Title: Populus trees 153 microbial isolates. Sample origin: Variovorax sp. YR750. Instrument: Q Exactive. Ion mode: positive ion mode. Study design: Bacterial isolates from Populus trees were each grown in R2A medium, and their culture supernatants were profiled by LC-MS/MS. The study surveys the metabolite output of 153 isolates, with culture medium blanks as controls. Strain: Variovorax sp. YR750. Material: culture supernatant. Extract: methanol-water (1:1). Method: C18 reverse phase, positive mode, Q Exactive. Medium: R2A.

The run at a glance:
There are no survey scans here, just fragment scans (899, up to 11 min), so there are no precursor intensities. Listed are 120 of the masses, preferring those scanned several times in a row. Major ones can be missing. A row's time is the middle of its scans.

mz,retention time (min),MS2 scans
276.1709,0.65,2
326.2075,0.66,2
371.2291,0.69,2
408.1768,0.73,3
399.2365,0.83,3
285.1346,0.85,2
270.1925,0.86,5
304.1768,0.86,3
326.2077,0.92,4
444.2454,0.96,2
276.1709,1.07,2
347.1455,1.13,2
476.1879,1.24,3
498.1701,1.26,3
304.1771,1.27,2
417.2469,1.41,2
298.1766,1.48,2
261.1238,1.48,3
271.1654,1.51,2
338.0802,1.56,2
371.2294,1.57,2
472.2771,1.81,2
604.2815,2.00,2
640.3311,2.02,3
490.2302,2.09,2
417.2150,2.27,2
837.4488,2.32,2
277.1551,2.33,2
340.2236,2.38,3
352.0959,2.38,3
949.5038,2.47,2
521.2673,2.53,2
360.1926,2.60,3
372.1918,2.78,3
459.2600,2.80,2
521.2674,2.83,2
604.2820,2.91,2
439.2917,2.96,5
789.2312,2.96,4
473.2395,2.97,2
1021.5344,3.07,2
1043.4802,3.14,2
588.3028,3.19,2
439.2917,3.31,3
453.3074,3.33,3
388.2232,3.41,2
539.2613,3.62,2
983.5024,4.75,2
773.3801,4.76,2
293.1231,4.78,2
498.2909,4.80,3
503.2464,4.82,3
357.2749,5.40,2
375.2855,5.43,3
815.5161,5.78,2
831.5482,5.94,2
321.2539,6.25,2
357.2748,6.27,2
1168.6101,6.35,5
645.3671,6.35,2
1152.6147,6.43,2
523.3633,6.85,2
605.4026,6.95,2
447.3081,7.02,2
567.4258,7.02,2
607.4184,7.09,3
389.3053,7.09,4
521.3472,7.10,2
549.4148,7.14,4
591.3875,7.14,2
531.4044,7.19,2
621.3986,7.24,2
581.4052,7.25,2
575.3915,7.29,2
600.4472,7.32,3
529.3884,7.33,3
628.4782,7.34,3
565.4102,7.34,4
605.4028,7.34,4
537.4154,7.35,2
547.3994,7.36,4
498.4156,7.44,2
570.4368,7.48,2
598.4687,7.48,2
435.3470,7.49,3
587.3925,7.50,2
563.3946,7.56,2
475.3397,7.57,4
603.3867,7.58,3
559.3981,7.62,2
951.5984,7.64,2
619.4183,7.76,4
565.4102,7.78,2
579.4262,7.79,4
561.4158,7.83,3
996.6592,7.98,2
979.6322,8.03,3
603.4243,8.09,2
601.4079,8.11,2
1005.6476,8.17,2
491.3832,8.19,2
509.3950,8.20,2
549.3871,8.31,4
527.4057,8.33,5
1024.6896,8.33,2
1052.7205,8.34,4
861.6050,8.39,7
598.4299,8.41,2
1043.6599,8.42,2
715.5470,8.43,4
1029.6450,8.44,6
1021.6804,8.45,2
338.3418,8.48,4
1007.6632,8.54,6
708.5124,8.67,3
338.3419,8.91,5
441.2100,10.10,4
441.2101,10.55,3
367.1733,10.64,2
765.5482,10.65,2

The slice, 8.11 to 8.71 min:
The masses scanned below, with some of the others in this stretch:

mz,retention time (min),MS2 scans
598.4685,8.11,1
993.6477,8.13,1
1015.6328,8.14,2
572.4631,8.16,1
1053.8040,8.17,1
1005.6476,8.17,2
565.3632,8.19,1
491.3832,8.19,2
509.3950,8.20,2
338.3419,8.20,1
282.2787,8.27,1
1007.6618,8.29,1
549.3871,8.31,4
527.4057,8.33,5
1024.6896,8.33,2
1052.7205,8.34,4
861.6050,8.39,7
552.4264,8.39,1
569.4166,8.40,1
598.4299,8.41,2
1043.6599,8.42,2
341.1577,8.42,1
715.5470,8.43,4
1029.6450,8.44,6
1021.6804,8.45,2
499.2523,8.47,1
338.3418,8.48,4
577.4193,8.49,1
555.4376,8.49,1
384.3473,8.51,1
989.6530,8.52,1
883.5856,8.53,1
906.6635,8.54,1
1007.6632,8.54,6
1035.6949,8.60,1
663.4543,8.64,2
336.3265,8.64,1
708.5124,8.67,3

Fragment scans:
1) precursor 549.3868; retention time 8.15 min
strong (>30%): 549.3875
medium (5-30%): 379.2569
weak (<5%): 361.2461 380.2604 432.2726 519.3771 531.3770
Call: Ion formula probably C29H54N2NaO6+. Confidence 0.62.
Peak formulas, by exact mass:
- 549.3875 = C29H54N2NaO6+ (precursor)
- 531.3770 = C29H52N2NaO5+ loss of H2O
- 379.2569 = C19H36N2NaO4+
- 361.2461 = C19H34N2NaO3+

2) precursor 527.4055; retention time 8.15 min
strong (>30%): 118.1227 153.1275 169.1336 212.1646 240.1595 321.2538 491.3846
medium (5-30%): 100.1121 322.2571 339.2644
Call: Likely formula C29H54N2O6 ([M+H]+, ion C29H55N2O6+). Confidence 0.98.
Peak formulas, by exact mass:
- 491.3846 = C29H51N2O4+ loss of 2 H2O
- 339.2644 = C19H35N2O3+
- 321.2538 = C19H33N2O2+
- 240.1595 = C13H22NO3+
- 212.1646 = C12H22NO2+
- 169.1336 = C9H17N2O+
- 153.1275 = C10H17O+
- 118.1227 = C6H16NO+
- 100.1121 = C6H14N+

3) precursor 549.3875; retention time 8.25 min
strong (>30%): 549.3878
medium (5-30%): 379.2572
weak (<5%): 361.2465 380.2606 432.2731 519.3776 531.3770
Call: Appears at about the same time as scan 2, and the two masses fit one molecule, C29H54N2O6, as [M+H]+ there and [M+Na]+ here. So this ion is probably C29H54N2NaO6+.
Peak formulas, by exact mass:
- 549.3878 = C29H54N2NaO6+ (precursor)
- 531.3770 = C29H52N2NaO5+ loss of H2O
- 519.3776 = C28H52N2NaO5+ loss of CH2O
- 379.2572 = C19H36N2NaO4+

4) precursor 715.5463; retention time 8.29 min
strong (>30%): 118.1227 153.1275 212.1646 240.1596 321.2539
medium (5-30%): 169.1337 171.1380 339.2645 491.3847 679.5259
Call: Likely formula C39H74N2O9 ([M+H]+, ion C39H75N2O9+). Confidence 0.90.
Peak formulas, by exact mass:
- 679.5259 = C39H71N2O7+ loss of 2 H2O
- 339.2645 = C19H35N2O3+
- 321.2539 = C19H33N2O2+
- 240.1596 = C13H22NO3+
- 212.1646 = C12H22NO2+
- 171.1380 = C10H19O2+
- 169.1337 = C9H17N2O+
- 153.1275 = C10H17O+
- 118.1227 = C6H16NO+

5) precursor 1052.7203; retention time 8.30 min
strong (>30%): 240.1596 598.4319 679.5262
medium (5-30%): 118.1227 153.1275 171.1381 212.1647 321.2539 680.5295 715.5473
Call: Ion formula probably C53H102N3O17+. Confidence 0.52.
Peak formulas, by exact mass:
- 715.5473 = C39H75N2O9+
- 679.5262 = C39H71N2O7+
- 598.4319 = C33H60NO8+
- 321.2539 = C19H33N2O2+
- 240.1596 = C13H22NO3+
- 212.1647 = C12H22NO2+
- 171.1381 = C10H19O2+
- 153.1275 = C10H17O+
- 118.1227 = C6H16NO+

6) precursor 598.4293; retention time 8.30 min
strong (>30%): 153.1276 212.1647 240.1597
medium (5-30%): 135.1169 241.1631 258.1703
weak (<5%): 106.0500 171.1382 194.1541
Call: Ion formula probably C33H60NO8+. Confidence 0.82.
Peak formulas, by exact mass:
- 258.1703 = C13H24NO4+
- 240.1597 = C13H22NO3+
- 212.1647 = C12H22NO2+
- 194.1541 = C12H20NO+
- 171.1382 = C10H19O2+
- 153.1276 = C10H17O+
- 135.1169 = C10H15+

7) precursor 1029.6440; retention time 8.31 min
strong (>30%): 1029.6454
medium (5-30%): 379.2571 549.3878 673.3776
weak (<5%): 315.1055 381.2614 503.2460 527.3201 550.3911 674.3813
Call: Ion formula probably C51H94N2NaO17+.

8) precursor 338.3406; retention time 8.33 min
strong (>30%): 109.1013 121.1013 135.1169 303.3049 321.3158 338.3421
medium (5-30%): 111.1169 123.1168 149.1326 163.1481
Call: [M+H]+ of C22H43NO. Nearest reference: FA 22:1 amide; the fit is partial. Double-bond position and branching are not determined.
Peak formulas, by exact mass:
- 338.3421 = C22H44NO+ (precursor)
- 321.3158 = C22H41O+ loss of NH3
- 303.3049 = C22H39+ loss of H2O + NH3
- 163.1481 = C12H19+
- 149.1326 = C11H17+
- 135.1169 = C10H15+
- 123.1168 = C9H15+
- 121.1013 = C9H13+
- 111.1169 = C8H15+
- 109.1013 = C8H13+

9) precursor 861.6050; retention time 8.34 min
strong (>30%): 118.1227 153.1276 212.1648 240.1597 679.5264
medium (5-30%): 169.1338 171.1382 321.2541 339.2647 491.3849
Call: Tentatively CCCCCCCC(CC(=O)NC(CO)C(=O)NC(CO)CC(C)C)OC(=O)CC(CCCCCCC)OC(=O)CC(CCCCCCC)OC1OC(C)C(O)C(O)C1O or a related isomer (C45H84N2O13, [M+H]+). Confidence 0.51.
Peak formulas, by exact mass:
- 679.5264 = C39H71N2O7+
- 491.3849 = C29H51N2O4+
- 339.2647 = C19H35N2O3+
- 321.2541 = C19H33N2O2+
- 240.1597 = C13H22NO3+
- 212.1648 = C12H22NO2+
- 171.1382 = C10H19O2+
- 169.1338 = C9H17N2O+
- 153.1276 = C10H17O+
- 118.1227 = C6H16NO+
Ranked candidates for C45H84N2O13 [M+H]+:
- 11% CCCCCCCC(CC(=O)NC(CO)C(=O)NC(CO)CC(C)C)OC(=O)CC(CCCCCCC)OC(=O)CC(CCCCCCC)OC1OC(C)C(O)C(O)C1O
- 89% something else

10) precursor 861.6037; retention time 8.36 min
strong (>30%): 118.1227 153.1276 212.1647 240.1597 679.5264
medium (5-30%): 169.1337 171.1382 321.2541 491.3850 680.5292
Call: Tentatively CCCCCCCC(CC(=O)NC(CO)C(=O)NC(CO)CC(C)C)OC(=O)CC(CCCCCCC)OC(=O)CC(CCCCCCC)OC1OC(C)C(O)C(O)C1O or a related isomer (C45H84N2O13, [M+H]+). Confidence 0.51.
Peak formulas, by exact mass:
- 679.5264 = C39H71N2O7+
- 491.3850 = C29H51N2O4+
- 321.2541 = C19H33N2O2+
- 240.1597 = C13H22NO3+
- 212.1647 = C12H22NO2+
- 171.1382 = C10H19O2+
- 169.1337 = C9H17N2O+
- 153.1276 = C10H17O+
- 118.1227 = C6H16NO+
Ranked candidates for C45H84N2O13 [M+H]+:
- 11% CCCCCCCC(CC(=O)NC(CO)C(=O)NC(CO)CC(C)C)OC(=O)CC(CCCCCCC)OC(=O)CC(CCCCCCC)OC1OC(C)C(O)C(O)C1O
- 89% something else

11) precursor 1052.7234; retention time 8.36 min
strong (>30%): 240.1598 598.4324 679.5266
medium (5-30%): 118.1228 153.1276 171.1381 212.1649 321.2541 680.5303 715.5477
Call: Ion formula probably C53H102N3O17+. Confidence 0.52.
Peak formulas, by exact mass:
- 715.5477 = C39H75N2O9+
- 679.5266 = C39H71N2O7+
- 598.4324 = C33H60NO8+
- 321.2541 = C19H33N2O2+
- 240.1598 = C13H22NO3+
- 212.1649 = C12H22NO2+
- 171.1381 = C10H19O2+
- 153.1276 = C10H17O+
- 118.1228 = C6H16NO+

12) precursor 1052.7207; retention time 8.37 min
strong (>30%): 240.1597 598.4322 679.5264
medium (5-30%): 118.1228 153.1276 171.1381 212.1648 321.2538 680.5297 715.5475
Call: Ion formula probably C53H102N3O17+. Confidence 0.52.
Peak formulas, by exact mass:
- 715.5475 = C39H75N2O9+
- 679.5264 = C39H71N2O7+
- 598.4322 = C33H60NO8+
- 321.2538 = C19H33N2O2+
- 240.1597 = C13H22NO3+
- 212.1648 = C12H22NO2+
- 171.1381 = C10H19O2+
- 153.1276 = C10H17O+
- 118.1228 = C6H16NO+

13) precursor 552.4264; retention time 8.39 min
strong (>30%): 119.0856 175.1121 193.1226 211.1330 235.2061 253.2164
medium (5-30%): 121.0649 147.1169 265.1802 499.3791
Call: Likely formula C32H54O6 ([M+NH4]+, ion C32H58NO6+). Confidence 0.98.
Peak formulas, by exact mass:
- 499.3791 = C32H51O4+ loss of 2 H2O + NH3
- 265.1802 = C16H25O3+
- 253.2164 = C16H29O2+
- 235.2061 = C16H27O+
- 211.1330 = C12H19O3+
- 193.1226 = C12H17O2+
- 175.1121 = C12H15O+
- 147.1169 = C11H15+
- 121.0649 = C8H9O+
- 119.0856 = C9H11+

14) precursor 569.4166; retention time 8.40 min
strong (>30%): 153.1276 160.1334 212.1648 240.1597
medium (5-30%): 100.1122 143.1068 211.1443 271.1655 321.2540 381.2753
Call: Likely formula C31H56N2O7 ([M+H]+, ion C31H57N2O7+). Confidence 0.97.
Peak formulas, by exact mass:
- 381.2753 = C21H37N2O4+
- 321.2540 = C19H33N2O2+
- 271.1655 = C13H23N2O4+
- 240.1597 = C13H22NO3+
- 212.1648 = C12H22NO2+
- 211.1443 = C11H19N2O2+
- 160.1334 = C8H18NO2+
- 153.1276 = C10H17O+
- 143.1068 = C8H15O2+
- 100.1122 = C6H14N+

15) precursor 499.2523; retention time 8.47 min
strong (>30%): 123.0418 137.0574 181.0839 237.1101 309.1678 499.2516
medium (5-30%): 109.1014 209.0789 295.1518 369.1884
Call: Likely formula C23H40O10 ([M+Na]+, ion C23H40NaO10+). Confidence 0.73.
Peak formulas, by exact mass:
- 499.2516 = C23H40NaO10+ (precursor)
- 369.1884 = C17H30NaO7+
- 309.1678 = C15H26NaO5+
- 295.1518 = C14H24NaO5+
- 237.1101 = C11H18NaO4+
- 209.0789 = C9H14NaO4+
- 181.0839 = C8H14NaO3+
- 137.0574 = C6H10NaO2+
- 123.0418 = C5H8NaO2+
- 109.1014 = C8H13+

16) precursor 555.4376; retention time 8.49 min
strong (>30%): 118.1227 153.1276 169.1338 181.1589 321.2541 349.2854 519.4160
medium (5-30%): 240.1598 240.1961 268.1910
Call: Likely formula C31H58N2O6 ([M+H]+, ion C31H59N2O6+). Confidence 0.96.
Peak formulas, by exact mass:
- 519.4160 = C31H55N2O4+ loss of 2 H2O
- 349.2854 = C21H37N2O2+
- 321.2541 = C19H33N2O2+
- 268.1910 = C15H26NO3+
- 240.1961 = C14H26NO2+
- 240.1598 = C13H22NO3+
- 181.1589 = C12H21O+
- 169.1338 = C9H17N2O+
- 153.1276 = C10H17O+
- 118.1227 = C6H16NO+

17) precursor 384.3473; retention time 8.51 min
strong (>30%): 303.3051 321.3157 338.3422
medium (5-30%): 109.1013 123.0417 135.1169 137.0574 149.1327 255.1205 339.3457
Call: Likely formula C23H45NO3 ([M+H]+, ion C23H46NO3+). Confidence 0.98.
Peak formulas, by exact mass:
- 338.3422 = C22H44NO+ loss of CH2O2
- 321.3157 = C22H41O+ loss of CH5NO2
- 303.3051 = C22H39+
- 149.1327 = C11H17+
- 135.1169 = C10H15+
- 109.1013 = C8H13+

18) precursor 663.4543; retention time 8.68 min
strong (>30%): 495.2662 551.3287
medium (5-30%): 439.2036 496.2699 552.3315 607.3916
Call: C42H63O4P, seen as [M+H]+. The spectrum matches Tris(2,4-di-tert-butylphenyl)phosphate, CC(C)(C)c1ccc(OP(=O)(Oc2ccc(C(C)(C)C)cc2C(C)(C)C)Oc2ccc(C(C)(C)C)cc2C(C)(C)C)c(C(C)(C)C)c1 (MSI level 2).
Peak formulas, by exact mass:
- 607.3916 = C38H56O4P+ loss of C4H8
- 551.3287 = C34H48O4P+
- 495.2662 = C30H40O4P+
- 439.2036 = C26H32O4P+

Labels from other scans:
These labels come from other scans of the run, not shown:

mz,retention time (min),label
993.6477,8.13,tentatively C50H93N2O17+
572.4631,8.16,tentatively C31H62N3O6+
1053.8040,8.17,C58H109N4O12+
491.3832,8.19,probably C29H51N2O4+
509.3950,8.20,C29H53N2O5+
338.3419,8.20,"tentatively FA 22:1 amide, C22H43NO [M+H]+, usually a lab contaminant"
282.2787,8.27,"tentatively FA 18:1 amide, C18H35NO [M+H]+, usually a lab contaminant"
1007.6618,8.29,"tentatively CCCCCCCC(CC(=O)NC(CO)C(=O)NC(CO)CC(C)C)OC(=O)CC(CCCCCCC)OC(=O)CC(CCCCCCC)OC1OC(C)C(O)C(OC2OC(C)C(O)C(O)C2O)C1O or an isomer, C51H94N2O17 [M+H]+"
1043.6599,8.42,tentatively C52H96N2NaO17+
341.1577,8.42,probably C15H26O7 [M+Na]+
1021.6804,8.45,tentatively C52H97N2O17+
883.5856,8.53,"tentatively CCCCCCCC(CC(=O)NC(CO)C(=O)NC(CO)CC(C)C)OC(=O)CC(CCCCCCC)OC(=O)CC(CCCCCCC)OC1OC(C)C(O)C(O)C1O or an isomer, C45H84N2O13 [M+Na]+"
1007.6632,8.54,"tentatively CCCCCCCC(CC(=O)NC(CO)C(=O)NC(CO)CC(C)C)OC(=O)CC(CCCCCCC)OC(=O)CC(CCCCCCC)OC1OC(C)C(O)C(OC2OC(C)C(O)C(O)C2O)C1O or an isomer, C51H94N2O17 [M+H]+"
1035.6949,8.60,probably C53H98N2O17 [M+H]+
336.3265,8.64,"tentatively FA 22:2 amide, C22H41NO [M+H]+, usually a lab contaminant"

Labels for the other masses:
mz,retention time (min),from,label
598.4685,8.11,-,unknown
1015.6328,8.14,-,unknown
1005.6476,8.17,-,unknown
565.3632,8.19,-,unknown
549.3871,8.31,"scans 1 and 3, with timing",probably [M+Na]+ of the molecule that gives 527.4057 (C29H54N2O6)
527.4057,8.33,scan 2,probably C29H54N2O6 [M+H]+
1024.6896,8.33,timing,probably [M+NH4]+ of the molecule that gives 1007.6618 (C51H94N2O17)
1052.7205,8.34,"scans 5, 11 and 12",tentatively C53H102N3O17+
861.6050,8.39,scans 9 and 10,"tentatively CCCCCCCC(CC(=O)NC(CO)C(=O)NC(CO)CC(C)C)OC(=O)CC(CCCCCCC)OC(=O)CC(CCCCCCC)OC1OC(C)C(O)C(O)C1O or an isomer, C45H84N2O13 [M+H]+"
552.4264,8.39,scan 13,probably C32H54O6 [M+NH4]+
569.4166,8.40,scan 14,probably C31H56N2O7 [M+H]+
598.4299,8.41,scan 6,tentatively C33H60NO8+
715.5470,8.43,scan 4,probably C39H74N2O9 [M+H]+
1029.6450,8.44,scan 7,tentatively C51H94N2NaO17+
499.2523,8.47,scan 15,probably C23H40O10 [M+Na]+
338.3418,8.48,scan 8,"tentatively FA 22:1 amide or an isomer, C22H43NO [M+H]+, usually a lab contaminant"
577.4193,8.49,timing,probably [M+Na]+ of the molecule that gives 555.4376 (C31H58N2O6)
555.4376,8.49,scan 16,probably C31H58N2O6 [M+H]+
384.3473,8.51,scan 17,probably C23H45NO3 [M+H]+
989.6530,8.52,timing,probably [M+H-H2O]+ of the molecule that gives 1007.6632 (C51H94N2O17)
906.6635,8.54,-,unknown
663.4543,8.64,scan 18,"putatively Tris(2,4-di-tert-butylphenyl)phosphate, C42H63O4P [M+H]+, usually a lab contaminant"
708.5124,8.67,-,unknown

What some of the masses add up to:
- At 8.29 min, 2 masses probably come from one molecule, tentatively CCCCCCCC(CC(=O)NC(CO)C(=O)NC(CO)CC(C)C)OC(=O)CC(CCCCCCC)OC(=O)CC(CCCCCCC)OC1OC(C)C(O)C(OC2OC(C)C(O)C(O)C2O)C1O or an isomer (C51H94N2O17): 1007.6618 [M+H]+ and 1024.6896 [M+NH4]+.
- At 8.33 min, 2 masses probably come from one molecule, C29H54N2O6: 527.4057 [M+H]+ and 549.3871 [M+Na]+.
- At 8.49 min, 2 masses probably come from one molecule, C31H58N2O6: 555.4376 [M+H]+ and 577.4193 [M+Na]+.
- At 8.54 min, 2 masses probably come from one molecule, tentatively CCCCCCCC(CC(=O)NC(CO)C(=O)NC(CO)CC(C)C)OC(=O)CC(CCCCCCC)OC(=O)CC(CCCCCCC)OC1OC(C)C(O)C(OC2OC(C)C(O)C(O)C2O)C1O or an isomer (C51H94N2O17): 1007.6632 [M+H]+ and 989.6530 [M+H-H2O]+.